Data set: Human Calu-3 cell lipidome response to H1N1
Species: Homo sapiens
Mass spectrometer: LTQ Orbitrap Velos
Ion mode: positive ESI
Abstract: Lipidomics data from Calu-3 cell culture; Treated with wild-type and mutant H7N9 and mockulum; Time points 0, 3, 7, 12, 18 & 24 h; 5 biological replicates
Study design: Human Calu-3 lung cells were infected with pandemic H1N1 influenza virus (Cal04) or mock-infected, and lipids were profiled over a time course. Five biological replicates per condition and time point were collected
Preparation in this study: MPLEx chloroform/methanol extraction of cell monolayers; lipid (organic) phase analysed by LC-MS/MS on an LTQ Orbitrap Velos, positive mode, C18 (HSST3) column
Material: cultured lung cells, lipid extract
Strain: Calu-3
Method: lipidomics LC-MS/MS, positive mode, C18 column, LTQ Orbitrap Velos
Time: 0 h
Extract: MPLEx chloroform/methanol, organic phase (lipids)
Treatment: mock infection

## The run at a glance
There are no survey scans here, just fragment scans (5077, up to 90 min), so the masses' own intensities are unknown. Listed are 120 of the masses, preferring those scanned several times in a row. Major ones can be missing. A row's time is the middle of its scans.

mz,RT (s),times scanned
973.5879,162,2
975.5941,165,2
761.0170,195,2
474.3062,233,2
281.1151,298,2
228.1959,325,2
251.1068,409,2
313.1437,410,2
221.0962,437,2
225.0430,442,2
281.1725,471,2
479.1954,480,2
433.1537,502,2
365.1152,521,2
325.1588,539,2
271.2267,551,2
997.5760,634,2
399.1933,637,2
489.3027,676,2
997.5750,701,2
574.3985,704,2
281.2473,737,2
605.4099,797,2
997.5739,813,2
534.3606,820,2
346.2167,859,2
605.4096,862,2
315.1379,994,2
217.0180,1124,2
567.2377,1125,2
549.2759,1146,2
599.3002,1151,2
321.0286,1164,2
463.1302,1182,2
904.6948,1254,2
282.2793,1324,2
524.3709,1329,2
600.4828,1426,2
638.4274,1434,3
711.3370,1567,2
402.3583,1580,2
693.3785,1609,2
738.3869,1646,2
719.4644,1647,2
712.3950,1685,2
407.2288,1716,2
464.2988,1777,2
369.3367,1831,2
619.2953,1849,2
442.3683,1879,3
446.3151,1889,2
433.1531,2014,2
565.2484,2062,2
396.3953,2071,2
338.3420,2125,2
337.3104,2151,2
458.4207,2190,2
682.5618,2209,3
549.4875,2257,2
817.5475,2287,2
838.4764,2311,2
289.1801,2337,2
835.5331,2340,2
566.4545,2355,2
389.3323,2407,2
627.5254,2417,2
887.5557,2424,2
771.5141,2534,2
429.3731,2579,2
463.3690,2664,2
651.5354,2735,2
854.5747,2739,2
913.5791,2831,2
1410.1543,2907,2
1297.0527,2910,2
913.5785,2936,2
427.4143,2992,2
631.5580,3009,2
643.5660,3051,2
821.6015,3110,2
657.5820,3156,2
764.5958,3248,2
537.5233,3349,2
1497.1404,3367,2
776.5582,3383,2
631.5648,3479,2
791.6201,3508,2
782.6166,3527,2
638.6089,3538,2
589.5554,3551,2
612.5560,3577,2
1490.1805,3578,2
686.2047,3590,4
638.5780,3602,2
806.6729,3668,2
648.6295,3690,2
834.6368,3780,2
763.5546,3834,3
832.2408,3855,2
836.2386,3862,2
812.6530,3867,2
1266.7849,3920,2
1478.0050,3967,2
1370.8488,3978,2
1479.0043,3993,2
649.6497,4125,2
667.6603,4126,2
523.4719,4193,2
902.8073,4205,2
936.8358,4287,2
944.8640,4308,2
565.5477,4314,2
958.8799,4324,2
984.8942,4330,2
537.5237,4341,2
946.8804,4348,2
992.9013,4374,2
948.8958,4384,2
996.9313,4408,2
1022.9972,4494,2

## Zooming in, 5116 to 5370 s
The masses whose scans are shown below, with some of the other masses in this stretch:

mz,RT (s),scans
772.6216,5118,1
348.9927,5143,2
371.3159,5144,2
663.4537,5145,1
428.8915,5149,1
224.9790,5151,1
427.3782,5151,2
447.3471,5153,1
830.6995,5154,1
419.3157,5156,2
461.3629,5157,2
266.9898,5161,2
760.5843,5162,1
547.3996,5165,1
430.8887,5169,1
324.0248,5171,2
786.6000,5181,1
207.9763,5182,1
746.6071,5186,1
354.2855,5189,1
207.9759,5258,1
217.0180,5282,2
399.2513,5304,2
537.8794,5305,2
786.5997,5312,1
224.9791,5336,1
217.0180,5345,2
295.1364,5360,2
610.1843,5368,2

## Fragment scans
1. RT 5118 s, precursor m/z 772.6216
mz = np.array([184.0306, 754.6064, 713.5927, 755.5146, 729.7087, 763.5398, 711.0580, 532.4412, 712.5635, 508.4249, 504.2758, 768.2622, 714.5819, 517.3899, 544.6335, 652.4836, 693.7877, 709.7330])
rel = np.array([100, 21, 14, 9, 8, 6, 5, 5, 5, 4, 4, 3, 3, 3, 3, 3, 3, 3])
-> Best ion formula, uncertain: C44H87NO7P+.
Assigned peaks: 712.5635: C41H79NO6P+

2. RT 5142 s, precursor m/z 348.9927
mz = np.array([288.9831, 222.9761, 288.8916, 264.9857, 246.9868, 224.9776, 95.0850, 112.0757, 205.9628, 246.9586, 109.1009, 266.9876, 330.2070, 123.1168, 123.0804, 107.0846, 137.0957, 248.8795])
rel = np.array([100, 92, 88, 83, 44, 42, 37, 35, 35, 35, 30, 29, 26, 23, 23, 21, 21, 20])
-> Likely inorganic or metal-containing ion.

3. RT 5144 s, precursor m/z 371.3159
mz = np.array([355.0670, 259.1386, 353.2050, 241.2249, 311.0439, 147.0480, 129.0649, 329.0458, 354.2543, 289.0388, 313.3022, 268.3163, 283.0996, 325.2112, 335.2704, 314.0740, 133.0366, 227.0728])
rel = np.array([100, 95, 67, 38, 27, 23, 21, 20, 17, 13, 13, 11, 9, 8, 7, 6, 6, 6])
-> Composition C22H43O4+; not identified further. A better scan would help confirm this. Much of the strong signal is not assigned to this ion.

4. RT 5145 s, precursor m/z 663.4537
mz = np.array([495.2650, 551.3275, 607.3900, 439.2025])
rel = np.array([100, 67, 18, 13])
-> Likely Tris(2,4-di-tert-butylphenyl)phosphate, CC(C)(C)c1ccc(OP(=O)(Oc2ccc(C(C)(C)C)cc2C(C)(C)C)Oc2ccc(C(C)(C)C)cc2C(C)(C)C)c(C(C)(C)C)c1 (C42H63O4P, [M+H]+).
Structure candidates for C42H63O4P [M+H]+, most likely first: Tris(2,4-di-tert-butylphenyl)phosphate, CC(C)(C)c1ccc(OP(=O)(Oc2ccc(C(C)(C)C)cc2C(C)(C)C)Oc2ccc(C(C)(C)C)cc2C(C)(C)C)c(C(C)(C)C)c1: 80%; tris(3,5-ditert-butylphenyl) phosphate, CC(C)(C)c1cc(OP(=O)(Oc2cc(C(C)(C)C)cc(C(C)(C)C)c2)Oc2cc(C(C)(C)C)cc(C(C)(C)C)c2)cc(C(C)(C)C)c1: 4%; not listed: 16%
Assigned peaks: 439.2025: C26H32O4P+; 495.2650: C30H40O4P+; 551.3275: C34H48O4P+; 607.3900: C38H56O4P+

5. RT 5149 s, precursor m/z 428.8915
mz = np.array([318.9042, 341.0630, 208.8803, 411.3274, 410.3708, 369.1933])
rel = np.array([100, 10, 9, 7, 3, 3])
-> Composition C9H16Cl6O4P+; not identified further. A better scan would help confirm this. Much of the strong signal is not assigned to this ion.

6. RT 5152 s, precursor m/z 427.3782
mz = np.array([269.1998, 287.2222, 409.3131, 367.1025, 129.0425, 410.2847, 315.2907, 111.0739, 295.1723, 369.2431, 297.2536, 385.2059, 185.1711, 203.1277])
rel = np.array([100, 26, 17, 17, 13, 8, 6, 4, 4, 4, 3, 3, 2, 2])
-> Composition C26H51O4+; not identified further. A better scan would help confirm this. Much of the strong signal is not assigned to this ion.

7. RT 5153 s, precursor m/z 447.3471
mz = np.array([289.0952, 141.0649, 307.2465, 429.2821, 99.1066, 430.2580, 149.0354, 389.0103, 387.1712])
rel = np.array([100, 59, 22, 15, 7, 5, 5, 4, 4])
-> Best ion formula, uncertain: C28H47O4+. A better scan would help confirm this. Much of the strong signal is not assigned to this ion.

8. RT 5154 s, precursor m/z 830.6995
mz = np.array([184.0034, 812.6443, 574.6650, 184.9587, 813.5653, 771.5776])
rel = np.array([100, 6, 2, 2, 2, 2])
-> Best ion formula, uncertain: C48H97NO7P+.

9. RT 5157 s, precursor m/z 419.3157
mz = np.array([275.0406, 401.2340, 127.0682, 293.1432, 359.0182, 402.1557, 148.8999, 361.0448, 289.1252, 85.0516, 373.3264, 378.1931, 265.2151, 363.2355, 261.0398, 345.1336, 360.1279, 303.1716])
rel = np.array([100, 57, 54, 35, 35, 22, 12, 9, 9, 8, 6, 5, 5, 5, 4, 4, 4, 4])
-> Best ion formula, uncertain: C26H43O4+. A better scan would help confirm this. Much of the strong signal is not assigned to this ion.

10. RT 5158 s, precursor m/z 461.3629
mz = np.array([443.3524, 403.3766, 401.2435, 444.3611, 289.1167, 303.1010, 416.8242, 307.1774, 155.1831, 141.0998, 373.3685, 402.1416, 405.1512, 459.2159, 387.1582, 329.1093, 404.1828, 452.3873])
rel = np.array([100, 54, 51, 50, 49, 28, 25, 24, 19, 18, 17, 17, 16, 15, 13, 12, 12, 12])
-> Best ion formula, uncertain: C29H49O4+.

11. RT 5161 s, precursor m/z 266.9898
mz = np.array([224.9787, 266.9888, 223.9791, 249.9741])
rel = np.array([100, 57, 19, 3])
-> Likely inorganic or metal-containing ion.

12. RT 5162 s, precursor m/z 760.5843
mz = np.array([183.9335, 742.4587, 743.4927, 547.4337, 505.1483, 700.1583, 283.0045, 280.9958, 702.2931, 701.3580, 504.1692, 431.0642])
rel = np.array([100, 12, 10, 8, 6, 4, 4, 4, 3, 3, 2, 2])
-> Best ion formula, uncertain: C42H83NO8P+. Much of the strong signal is not assigned to this ion.

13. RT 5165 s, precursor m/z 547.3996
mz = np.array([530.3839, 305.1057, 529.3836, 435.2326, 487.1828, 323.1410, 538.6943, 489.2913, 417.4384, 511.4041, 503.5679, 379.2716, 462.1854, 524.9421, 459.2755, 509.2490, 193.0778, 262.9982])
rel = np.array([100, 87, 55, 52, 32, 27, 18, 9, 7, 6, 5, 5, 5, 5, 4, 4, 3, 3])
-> Composition C33H55O6+; not identified further. A better scan would help confirm this. Much of the strong signal is not assigned to this ion.

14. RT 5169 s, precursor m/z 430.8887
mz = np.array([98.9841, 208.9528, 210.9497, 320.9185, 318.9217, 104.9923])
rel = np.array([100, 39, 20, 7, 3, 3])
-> Likely inorganic or metal-containing ion.

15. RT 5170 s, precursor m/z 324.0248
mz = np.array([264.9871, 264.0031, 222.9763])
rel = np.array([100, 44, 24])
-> Losses from the precursor: C2H4O2 to 264.0031. Formula candidates: C8H16KNO8P+, score 0.14. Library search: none.

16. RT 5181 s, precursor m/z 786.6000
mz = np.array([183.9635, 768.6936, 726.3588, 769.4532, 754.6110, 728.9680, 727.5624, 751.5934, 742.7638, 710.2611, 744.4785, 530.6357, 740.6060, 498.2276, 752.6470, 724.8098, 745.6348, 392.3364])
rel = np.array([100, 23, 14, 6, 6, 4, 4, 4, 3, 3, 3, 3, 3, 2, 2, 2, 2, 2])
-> Best ion formula, uncertain: C44H85NO8P+.
Assigned peaks: 183.9635: C2H3NO7P+

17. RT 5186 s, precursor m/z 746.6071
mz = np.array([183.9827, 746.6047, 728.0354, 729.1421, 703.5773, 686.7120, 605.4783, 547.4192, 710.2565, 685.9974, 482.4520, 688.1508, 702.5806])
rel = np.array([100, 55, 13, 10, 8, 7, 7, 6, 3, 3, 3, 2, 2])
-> Best ion formula, uncertain: C42H85NO7P+. A better scan would help confirm this. Much of the strong signal is not assigned to this ion.

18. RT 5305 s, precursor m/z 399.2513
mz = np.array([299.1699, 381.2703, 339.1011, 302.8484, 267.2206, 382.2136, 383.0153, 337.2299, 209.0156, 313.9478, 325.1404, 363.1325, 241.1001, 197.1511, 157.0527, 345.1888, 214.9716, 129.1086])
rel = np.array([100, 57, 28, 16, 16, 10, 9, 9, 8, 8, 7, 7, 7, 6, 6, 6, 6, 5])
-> Best ion formula, uncertain: C18H40O7P+. A better scan would help confirm this.

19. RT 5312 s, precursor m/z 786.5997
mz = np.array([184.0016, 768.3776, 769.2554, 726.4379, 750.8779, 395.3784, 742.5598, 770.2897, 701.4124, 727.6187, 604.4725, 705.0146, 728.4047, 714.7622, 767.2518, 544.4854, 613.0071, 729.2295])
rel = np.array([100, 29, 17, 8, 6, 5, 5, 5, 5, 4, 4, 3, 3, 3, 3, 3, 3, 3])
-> Best ion formula, uncertain: C44H85NO8P+.

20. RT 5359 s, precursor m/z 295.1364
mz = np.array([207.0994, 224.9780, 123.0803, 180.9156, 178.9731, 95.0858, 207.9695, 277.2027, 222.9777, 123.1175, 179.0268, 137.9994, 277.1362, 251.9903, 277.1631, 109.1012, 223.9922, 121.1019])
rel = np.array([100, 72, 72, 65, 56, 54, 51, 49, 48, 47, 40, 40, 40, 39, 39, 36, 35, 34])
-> Fragments with one fitting formula: 123.0803 C8H11O+, 109.1012 C8H13+, 95.0858 C7H11+. No confident formula. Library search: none.

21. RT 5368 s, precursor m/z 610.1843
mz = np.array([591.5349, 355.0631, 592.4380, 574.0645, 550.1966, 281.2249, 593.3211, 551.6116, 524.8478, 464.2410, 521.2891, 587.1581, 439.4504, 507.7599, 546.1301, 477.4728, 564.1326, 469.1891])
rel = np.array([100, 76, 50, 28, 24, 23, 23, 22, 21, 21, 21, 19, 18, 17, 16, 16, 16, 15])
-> Likely siloxane background ion. A better scan would help confirm this.

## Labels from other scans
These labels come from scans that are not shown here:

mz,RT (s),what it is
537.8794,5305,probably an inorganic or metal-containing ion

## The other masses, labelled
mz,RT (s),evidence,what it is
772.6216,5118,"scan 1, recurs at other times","tentatively C44H87NO7P+ (perhaps background, or a peak's tail)"
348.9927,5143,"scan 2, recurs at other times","probably an inorganic or metal-containing ion (perhaps background, or a peak's tail)"
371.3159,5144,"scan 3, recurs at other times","probably C22H43O4+ (the spectrum may be mixed) (perhaps background, or a peak's tail)"
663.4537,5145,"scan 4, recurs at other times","likely Tris(2,4-di-tert-butylphenyl)phosphate, C42H63O4P [M+H]+, usually a lab contaminant (perhaps background, or a peak's tail)"
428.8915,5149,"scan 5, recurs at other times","probably C9H16Cl6O4P+ (the spectrum may be mixed) (perhaps background, or a peak's tail)"
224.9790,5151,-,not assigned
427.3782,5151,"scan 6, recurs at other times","probably C26H51O4+ (the spectrum may be mixed) (perhaps background, or a peak's tail)"
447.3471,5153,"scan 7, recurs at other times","tentatively C28H47O4+ (the spectrum may be mixed) (perhaps background, or a peak's tail)"
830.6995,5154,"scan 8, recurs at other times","tentatively C48H97NO7P+ (perhaps background, or a peak's tail)"
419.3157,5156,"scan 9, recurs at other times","tentatively C26H43O4+ (the spectrum may be mixed) (perhaps background, or a peak's tail)"
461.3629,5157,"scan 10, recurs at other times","tentatively C29H49O4+ (perhaps background, or a peak's tail)"
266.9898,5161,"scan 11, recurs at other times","probably an inorganic or metal-containing ion (perhaps background, or a peak's tail)"
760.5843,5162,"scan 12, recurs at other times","tentatively C42H83NO8P+ (the spectrum may be mixed) (perhaps background, or a peak's tail)"
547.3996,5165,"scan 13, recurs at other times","probably C33H55O6+ (the spectrum may be mixed) (perhaps background, or a peak's tail)"
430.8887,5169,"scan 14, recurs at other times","probably an inorganic or metal-containing ion (perhaps background, or a peak's tail)"
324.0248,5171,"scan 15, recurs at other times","not assigned (perhaps background, or a peak's tail)"
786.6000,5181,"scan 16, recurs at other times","tentatively C44H85NO8P+ (perhaps background, or a peak's tail)"
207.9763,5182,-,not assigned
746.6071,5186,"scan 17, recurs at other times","tentatively C42H85NO7P+ (the spectrum may be mixed) (perhaps background, or a peak's tail)"
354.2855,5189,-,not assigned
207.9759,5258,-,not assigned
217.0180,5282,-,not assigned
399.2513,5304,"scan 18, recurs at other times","tentatively C18H40O7P+ (perhaps background, or a peak's tail)"
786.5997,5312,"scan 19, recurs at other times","tentatively C44H85NO8P+ (perhaps background, or a peak's tail)"
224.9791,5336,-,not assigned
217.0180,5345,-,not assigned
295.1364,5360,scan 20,not assigned
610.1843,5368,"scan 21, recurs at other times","probably a siloxane background ion (perhaps background, or a peak's tail)"